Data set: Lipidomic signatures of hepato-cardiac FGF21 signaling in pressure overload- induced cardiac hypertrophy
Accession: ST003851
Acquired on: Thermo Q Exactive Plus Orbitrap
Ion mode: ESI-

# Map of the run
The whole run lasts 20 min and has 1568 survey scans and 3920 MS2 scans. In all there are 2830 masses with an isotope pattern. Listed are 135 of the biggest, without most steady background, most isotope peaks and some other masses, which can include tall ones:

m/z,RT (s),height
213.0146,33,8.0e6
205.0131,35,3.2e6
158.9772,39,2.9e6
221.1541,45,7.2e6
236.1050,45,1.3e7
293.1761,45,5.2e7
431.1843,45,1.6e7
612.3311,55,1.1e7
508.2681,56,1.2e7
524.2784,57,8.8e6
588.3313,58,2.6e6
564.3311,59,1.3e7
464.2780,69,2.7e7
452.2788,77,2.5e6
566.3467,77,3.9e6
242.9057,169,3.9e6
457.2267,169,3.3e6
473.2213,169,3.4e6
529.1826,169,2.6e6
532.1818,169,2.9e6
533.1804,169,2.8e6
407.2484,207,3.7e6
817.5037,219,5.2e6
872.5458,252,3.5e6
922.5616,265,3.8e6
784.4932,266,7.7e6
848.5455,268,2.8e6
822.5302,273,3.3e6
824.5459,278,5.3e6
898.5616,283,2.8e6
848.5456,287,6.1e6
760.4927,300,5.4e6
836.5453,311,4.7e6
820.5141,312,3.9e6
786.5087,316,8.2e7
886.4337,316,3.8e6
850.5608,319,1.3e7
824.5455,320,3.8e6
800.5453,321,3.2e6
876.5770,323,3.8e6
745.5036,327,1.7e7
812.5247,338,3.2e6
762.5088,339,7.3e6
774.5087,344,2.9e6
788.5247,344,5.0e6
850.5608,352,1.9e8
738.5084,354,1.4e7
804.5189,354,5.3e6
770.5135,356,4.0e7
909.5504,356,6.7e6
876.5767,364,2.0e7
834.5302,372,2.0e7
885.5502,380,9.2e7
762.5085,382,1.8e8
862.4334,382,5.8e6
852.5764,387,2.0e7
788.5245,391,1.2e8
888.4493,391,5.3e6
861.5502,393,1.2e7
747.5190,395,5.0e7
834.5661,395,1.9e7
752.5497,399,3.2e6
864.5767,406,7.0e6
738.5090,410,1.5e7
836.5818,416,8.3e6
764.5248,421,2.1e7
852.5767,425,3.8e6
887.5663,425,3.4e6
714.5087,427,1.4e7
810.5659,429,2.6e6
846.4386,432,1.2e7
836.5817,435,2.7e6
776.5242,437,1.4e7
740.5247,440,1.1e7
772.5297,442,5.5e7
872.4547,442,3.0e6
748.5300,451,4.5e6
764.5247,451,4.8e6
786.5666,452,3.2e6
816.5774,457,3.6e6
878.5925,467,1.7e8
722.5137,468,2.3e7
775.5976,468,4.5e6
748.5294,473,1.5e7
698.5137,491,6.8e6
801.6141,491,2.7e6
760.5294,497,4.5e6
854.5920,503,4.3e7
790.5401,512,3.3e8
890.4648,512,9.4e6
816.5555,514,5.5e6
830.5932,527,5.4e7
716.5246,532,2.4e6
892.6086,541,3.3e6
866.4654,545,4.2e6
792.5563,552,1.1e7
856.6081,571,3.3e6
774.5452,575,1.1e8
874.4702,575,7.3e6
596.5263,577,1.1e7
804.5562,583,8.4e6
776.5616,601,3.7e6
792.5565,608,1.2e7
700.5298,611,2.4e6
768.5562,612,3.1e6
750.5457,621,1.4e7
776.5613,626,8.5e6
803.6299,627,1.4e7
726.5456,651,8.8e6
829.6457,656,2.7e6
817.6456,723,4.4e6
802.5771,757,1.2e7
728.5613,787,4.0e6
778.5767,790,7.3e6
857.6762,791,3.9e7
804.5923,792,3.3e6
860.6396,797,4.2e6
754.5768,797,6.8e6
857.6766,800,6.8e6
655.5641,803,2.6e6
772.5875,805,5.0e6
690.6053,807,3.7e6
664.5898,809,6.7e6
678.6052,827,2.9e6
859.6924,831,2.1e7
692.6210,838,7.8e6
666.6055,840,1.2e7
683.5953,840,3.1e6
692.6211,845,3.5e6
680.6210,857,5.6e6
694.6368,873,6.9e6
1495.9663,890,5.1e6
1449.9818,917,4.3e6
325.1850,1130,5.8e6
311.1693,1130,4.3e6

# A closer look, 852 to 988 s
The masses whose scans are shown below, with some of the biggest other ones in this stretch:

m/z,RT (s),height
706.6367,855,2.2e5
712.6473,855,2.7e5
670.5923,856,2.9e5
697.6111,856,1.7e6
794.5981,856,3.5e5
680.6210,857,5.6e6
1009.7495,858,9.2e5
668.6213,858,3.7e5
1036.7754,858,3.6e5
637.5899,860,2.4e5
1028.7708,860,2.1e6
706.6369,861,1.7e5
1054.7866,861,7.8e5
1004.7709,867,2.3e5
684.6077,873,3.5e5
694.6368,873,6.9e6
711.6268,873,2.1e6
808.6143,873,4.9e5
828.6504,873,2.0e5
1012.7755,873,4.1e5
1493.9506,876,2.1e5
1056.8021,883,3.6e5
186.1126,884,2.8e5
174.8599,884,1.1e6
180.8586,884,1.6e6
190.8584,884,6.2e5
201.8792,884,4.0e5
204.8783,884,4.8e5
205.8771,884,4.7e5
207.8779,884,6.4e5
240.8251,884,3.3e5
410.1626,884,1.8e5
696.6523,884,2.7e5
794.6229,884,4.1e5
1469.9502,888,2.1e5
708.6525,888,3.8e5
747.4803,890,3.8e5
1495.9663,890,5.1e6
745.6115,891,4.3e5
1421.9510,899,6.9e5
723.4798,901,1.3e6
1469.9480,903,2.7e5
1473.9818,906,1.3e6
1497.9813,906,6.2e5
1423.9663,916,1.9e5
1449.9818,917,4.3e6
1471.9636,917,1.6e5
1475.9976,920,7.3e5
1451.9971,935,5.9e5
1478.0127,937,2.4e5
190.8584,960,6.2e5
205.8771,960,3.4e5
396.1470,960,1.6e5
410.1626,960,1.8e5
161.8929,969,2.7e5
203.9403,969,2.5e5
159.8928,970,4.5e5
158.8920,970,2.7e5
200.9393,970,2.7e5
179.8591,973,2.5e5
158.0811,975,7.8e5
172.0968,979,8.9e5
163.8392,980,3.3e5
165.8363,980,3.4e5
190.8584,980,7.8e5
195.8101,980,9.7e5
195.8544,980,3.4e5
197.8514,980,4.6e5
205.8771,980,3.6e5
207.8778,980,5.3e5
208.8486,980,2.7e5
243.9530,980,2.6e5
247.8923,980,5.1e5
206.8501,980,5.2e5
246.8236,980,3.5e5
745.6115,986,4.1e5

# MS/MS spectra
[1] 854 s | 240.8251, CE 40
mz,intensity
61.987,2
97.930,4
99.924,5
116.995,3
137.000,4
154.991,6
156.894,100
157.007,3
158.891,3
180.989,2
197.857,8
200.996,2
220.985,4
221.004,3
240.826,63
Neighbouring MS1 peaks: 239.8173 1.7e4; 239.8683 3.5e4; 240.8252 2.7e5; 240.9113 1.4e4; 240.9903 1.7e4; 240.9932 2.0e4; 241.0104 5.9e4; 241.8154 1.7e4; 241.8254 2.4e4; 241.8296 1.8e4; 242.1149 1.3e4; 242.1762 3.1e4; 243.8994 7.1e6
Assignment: Likely inorganic or metal-containing ion.

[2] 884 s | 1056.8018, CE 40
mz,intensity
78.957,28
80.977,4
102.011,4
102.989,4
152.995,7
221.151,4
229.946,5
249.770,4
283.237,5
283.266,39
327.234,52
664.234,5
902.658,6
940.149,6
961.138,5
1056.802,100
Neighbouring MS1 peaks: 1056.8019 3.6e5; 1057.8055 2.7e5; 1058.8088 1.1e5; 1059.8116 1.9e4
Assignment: Likely formula C63H112NO9P ([M-H]-, ion C63H111NO9P-).

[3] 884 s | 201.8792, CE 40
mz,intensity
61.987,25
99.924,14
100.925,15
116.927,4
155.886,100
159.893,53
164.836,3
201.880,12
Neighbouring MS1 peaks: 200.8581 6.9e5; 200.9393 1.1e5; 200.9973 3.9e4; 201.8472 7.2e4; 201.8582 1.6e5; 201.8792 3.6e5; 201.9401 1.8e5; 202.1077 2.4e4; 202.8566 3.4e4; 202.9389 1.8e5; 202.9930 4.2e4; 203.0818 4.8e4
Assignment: Likely inorganic or metal-containing ion. The spectrum may be mixed.

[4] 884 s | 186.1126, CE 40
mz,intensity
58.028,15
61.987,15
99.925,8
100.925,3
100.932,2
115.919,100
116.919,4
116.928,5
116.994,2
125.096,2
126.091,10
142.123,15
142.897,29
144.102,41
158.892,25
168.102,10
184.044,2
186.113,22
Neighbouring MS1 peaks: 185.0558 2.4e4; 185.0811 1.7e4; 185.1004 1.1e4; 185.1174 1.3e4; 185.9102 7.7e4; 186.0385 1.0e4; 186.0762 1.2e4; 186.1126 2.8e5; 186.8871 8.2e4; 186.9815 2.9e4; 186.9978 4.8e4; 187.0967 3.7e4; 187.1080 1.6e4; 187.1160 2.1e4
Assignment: Ion formula probably C9H16NO3-. Much of the strong signal is not assigned to this ion.

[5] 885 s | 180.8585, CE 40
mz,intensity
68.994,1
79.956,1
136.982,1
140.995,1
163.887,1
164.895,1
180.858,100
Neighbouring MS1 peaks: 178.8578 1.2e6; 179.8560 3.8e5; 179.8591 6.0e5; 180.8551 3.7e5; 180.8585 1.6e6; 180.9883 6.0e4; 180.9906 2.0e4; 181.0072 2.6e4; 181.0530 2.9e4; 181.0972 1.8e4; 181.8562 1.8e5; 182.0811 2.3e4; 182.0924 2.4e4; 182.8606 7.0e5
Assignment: Likely inorganic or metal-containing ion. A better scan would help confirm this.

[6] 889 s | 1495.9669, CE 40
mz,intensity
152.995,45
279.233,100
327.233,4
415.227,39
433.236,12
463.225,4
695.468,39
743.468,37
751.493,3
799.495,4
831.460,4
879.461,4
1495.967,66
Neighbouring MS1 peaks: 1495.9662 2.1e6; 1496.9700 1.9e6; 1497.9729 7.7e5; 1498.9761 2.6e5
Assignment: Likely formula C85H142O17P2 ([M-H]-, ion C85H141O17P2-). Class: Glycerophospholipids.
Peaks: 152.995 C3H6O5P-; 279.233 C18H31O2-; 327.233 C22H31O2-; 415.227 C28H31O3-; 433.236 C21H38O7P-; 463.225 C25H36O6P-; 1495.967 C85H141O17P2- precursor

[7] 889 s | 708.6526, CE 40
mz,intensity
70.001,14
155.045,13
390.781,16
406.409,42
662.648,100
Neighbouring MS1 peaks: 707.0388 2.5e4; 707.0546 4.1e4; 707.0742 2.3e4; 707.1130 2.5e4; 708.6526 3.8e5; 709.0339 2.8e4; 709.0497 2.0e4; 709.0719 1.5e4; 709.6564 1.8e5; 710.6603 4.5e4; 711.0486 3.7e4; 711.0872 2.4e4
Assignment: Ion formula probably C44H86NO5-. A better scan would help confirm this.

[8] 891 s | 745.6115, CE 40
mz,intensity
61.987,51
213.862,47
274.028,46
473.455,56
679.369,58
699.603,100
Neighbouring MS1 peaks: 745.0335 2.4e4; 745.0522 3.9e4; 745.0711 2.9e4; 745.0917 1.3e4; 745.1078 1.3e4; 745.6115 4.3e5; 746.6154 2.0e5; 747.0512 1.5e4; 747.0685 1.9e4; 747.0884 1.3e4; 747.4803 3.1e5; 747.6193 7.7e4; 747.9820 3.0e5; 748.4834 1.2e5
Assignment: Ion formula probably C45H81N2O6-. A better scan would help confirm this.

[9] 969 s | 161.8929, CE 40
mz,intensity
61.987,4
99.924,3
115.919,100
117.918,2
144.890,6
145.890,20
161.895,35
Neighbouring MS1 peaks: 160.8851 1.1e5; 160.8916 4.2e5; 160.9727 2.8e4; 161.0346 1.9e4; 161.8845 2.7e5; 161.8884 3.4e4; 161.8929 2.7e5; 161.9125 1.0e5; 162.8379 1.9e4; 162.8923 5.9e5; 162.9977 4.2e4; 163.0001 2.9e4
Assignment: Likely inorganic or metal-containing ion. The spectrum may be mixed.

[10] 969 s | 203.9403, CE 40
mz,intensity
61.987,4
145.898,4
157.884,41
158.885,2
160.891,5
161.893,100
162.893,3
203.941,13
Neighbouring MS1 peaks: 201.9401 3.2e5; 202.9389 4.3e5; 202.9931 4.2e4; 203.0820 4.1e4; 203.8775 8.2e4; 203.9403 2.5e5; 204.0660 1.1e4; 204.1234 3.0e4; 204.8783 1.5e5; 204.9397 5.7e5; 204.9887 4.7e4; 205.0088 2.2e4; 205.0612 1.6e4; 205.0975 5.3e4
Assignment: Likely inorganic or metal-containing ion.

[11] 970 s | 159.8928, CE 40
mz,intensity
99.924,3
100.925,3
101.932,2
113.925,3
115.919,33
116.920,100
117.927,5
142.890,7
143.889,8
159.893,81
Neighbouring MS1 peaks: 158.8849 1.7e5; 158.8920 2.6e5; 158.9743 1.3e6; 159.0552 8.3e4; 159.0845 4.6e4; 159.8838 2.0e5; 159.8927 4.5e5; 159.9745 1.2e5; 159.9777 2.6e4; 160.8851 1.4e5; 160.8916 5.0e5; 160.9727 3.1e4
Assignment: Likely inorganic or metal-containing ion.

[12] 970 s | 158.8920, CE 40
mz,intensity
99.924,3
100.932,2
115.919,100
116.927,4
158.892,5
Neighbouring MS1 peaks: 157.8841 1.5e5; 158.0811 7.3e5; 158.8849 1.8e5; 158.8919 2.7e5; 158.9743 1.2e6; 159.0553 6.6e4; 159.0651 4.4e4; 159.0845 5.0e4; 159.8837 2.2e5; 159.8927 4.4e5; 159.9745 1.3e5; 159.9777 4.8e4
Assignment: Likely inorganic or metal-containing ion. The spectrum may be mixed.

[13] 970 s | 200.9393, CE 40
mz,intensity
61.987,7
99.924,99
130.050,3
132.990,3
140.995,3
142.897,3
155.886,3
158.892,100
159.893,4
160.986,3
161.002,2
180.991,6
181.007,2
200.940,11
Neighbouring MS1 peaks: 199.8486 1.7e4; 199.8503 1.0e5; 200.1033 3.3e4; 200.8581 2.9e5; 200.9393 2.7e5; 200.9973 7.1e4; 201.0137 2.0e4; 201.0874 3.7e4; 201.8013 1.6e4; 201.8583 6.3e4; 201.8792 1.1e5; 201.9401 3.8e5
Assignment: Likely inorganic or metal-containing ion. The spectrum may be mixed.

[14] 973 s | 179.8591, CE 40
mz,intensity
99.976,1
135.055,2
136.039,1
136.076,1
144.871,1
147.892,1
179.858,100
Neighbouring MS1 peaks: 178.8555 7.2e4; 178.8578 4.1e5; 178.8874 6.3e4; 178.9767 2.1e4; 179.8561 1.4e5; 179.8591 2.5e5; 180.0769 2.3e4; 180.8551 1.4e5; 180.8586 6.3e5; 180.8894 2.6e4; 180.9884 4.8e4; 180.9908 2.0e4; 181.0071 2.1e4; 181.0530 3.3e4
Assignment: Likely inorganic or metal-containing ion. A better scan would help confirm this.

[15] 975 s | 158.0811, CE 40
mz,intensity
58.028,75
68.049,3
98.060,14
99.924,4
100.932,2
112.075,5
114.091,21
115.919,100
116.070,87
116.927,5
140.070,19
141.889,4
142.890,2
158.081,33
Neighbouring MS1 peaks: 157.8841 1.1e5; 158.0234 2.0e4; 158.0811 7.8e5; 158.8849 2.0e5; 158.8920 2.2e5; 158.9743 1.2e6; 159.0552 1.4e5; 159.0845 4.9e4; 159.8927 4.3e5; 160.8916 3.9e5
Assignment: Precursor loses H2O to 140.070, C2H2O to 116.070, CO2 to 114.091, C2H4O2 to 98.060. No confident formula. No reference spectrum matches.

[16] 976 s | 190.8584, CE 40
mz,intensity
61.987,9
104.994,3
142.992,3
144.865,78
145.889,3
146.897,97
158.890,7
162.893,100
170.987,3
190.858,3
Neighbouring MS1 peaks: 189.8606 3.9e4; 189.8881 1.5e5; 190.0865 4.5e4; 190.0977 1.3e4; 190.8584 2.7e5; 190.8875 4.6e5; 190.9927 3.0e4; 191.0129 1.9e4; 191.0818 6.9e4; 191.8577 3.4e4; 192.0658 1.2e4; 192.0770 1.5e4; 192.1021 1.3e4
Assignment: Likely inorganic or metal-containing ion. The spectrum may be mixed.

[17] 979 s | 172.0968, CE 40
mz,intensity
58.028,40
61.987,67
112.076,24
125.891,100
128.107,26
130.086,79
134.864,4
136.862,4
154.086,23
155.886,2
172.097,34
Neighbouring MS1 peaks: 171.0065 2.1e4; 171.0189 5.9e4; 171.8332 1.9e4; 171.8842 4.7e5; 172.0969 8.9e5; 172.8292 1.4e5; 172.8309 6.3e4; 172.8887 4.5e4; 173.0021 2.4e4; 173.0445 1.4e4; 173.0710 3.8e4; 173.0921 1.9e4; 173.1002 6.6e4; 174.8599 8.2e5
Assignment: Ion formula probably C8H14NO3-.

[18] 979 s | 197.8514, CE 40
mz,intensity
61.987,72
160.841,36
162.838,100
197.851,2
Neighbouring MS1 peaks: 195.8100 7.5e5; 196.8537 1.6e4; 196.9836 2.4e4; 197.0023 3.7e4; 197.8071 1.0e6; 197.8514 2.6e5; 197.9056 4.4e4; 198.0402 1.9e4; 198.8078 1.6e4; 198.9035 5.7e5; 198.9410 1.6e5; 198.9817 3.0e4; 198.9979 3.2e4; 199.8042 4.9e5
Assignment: Likely inorganic or metal-containing ion. A better scan would help confirm this. The spectrum may be mixed.

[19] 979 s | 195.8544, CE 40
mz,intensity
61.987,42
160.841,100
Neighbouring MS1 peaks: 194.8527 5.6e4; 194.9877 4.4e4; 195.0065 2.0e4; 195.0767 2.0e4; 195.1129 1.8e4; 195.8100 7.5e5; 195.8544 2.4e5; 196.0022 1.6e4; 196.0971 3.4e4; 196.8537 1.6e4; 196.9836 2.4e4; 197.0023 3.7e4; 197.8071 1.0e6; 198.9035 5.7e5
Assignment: Likely inorganic or metal-containing ion. The spectrum may be mixed.

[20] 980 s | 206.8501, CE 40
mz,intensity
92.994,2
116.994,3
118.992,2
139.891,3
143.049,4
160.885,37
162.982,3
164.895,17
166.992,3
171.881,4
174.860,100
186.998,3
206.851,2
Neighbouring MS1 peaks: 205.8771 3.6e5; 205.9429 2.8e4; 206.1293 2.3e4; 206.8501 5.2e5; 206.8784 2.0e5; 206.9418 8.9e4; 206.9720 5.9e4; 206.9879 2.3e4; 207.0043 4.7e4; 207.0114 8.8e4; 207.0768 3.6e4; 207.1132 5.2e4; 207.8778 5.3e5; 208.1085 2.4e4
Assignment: Likely inorganic or metal-containing ion. The spectrum may be mixed.

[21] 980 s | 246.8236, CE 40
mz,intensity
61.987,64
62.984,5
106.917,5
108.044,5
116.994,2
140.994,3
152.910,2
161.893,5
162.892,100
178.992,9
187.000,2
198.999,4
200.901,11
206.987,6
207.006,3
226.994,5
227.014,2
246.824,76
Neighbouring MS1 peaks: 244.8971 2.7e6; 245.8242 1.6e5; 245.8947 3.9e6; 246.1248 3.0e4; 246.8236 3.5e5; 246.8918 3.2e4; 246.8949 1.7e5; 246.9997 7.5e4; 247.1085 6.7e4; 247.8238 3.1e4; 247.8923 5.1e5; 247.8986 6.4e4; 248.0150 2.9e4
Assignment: Likely inorganic or metal-containing ion. The spectrum may be mixed.

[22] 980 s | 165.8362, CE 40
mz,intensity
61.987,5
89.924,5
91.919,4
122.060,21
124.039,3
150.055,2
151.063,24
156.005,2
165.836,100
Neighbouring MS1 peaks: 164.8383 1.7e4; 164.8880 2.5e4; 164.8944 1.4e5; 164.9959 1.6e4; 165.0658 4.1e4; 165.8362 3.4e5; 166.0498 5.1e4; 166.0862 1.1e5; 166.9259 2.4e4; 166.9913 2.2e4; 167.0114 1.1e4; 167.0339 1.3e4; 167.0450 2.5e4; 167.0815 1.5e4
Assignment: Likely inorganic or metal-containing ion. A better scan would help confirm this.

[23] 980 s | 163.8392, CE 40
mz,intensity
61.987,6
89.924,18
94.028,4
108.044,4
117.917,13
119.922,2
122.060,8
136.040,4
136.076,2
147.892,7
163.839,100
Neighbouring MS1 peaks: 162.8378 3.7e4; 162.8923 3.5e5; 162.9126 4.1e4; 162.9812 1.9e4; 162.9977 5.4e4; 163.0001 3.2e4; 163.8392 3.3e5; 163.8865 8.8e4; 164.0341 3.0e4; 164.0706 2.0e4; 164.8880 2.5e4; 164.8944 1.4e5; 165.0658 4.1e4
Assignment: Likely inorganic or metal-containing ion. A better scan would help confirm this.

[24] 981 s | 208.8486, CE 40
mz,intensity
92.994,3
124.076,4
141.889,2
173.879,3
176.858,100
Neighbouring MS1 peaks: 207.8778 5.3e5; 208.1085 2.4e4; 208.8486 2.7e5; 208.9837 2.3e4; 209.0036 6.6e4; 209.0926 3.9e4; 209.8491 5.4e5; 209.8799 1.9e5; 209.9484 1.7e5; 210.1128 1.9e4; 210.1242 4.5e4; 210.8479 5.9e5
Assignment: Likely inorganic or metal-containing ion.

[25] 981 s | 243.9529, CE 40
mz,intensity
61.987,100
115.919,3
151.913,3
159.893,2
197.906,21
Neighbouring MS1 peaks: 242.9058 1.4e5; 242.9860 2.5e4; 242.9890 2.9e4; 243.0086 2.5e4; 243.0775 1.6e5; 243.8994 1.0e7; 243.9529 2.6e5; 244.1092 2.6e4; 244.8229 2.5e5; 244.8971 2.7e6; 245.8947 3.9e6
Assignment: Likely inorganic or metal-containing ion. The spectrum may be mixed.

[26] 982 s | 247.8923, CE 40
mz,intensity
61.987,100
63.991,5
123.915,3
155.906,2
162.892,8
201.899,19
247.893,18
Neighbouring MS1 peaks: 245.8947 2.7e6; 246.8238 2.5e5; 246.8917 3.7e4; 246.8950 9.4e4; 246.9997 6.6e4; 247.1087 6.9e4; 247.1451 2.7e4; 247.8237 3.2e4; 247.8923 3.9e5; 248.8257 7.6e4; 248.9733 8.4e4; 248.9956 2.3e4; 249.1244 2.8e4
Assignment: Likely inorganic or metal-containing ion.

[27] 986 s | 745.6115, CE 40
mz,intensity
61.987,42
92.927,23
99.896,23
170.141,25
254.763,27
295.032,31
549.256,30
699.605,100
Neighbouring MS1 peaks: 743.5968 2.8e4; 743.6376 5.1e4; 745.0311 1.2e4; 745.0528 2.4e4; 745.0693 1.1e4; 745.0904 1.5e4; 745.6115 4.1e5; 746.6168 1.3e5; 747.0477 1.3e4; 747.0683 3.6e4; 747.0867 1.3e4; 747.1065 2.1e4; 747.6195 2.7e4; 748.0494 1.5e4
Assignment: Precursor loses CH2O2 to 699.605. No confident formula. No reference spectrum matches.

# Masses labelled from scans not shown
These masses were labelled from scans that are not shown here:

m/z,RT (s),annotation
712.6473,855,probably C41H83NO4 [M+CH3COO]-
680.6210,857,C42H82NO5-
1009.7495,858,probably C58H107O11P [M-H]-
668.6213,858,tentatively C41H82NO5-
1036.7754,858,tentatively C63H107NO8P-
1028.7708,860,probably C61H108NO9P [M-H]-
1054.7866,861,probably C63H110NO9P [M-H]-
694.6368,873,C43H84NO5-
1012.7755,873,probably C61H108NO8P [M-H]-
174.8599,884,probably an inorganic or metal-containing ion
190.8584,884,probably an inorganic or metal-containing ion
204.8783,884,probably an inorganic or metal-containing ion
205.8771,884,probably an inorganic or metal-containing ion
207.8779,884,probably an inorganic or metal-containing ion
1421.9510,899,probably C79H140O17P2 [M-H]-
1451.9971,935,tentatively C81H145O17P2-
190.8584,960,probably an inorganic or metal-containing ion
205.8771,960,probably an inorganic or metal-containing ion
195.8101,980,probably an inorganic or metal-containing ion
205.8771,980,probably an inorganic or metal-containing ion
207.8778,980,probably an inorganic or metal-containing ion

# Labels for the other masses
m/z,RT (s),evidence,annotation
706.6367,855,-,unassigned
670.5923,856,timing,probably [M+Cl]- of the molecule that gives 680.6210 (C41H81NO3)
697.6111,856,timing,probably [M+NO3]- of the molecule that gives 680.6210 (C41H81NO3)
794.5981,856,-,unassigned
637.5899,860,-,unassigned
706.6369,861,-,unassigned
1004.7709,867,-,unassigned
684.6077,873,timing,probably [M+Cl]- of the molecule that gives 694.6368 (C42H83NO3)
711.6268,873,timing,probably [M+NO3]- of the molecule that gives 694.6368 (C42H83NO3)
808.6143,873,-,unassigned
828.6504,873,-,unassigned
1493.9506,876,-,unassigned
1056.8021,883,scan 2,probably C63H112NO9P [M-H]-
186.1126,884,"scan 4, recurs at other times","tentatively C9H16NO3- (the spectrum may be mixed) (perhaps background, or a peak's tail)"
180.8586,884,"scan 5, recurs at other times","probably an inorganic or metal-containing ion (perhaps background, or a peak's tail)"
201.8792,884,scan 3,probably an inorganic or metal-containing ion
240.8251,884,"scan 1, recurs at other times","probably an inorganic or metal-containing ion (perhaps background, or a peak's tail)"
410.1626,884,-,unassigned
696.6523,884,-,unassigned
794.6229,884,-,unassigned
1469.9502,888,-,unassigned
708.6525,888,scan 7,tentatively C44H86NO5-
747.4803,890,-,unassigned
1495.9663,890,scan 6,probably C85H142O17P2 [M-H]-
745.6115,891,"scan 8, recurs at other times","tentatively C45H81N2O6- (perhaps background, or a peak's tail)"
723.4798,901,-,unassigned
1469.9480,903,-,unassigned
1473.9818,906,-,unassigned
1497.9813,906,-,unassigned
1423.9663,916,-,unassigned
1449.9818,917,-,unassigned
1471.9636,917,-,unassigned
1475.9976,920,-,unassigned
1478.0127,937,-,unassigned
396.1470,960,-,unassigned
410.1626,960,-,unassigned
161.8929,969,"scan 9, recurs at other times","probably an inorganic or metal-containing ion (perhaps background, or a peak's tail)"
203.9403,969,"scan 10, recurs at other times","probably an inorganic or metal-containing ion (perhaps background, or a peak's tail)"
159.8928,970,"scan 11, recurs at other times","probably an inorganic or metal-containing ion (perhaps background, or a peak's tail)"
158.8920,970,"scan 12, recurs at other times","probably an inorganic or metal-containing ion (perhaps background, or a peak's tail)"
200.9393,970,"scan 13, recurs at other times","probably an inorganic or metal-containing ion (perhaps background, or a peak's tail)"
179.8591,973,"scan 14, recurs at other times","probably an inorganic or metal-containing ion (perhaps background, or a peak's tail)"
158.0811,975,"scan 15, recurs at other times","unassigned (perhaps background, or a peak's tail)"
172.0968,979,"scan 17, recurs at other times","tentatively C8H14NO3- (perhaps background, or a peak's tail)"
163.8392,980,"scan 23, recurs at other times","probably an inorganic or metal-containing ion (perhaps background, or a peak's tail)"
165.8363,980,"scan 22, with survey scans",probably an isotope peak of 163.8392
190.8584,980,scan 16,probably an inorganic or metal-containing ion
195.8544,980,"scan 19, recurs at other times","probably an inorganic or metal-containing ion (perhaps background, or a peak's tail)"
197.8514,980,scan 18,probably an inorganic or metal-containing ion
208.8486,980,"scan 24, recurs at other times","probably an inorganic or metal-containing ion (perhaps background, or a peak's tail)"
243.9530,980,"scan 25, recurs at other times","probably an inorganic or metal-containing ion (perhaps background, or a peak's tail)"
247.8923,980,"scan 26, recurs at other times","probably an inorganic or metal-containing ion (perhaps background, or a peak's tail)"
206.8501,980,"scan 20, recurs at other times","probably an inorganic or metal-containing ion (perhaps background, or a peak's tail)"
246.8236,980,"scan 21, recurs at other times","probably an inorganic or metal-containing ion (perhaps background, or a peak's tail)"
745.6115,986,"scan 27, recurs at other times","unassigned (perhaps background, or a peak's tail)"

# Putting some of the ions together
- At 857 s, 3 masses probably come from one molecule, C41H81NO3: 680.6210 [M+HCOO]-, 670.5923 [M+Cl]- and 697.6111 [M+NO3]-.
- At 873 s, 3 masses probably come from one molecule, C42H83NO3: 694.6368 [M+HCOO]-, 684.6077 [M+Cl]- and 711.6268 [M+NO3]-.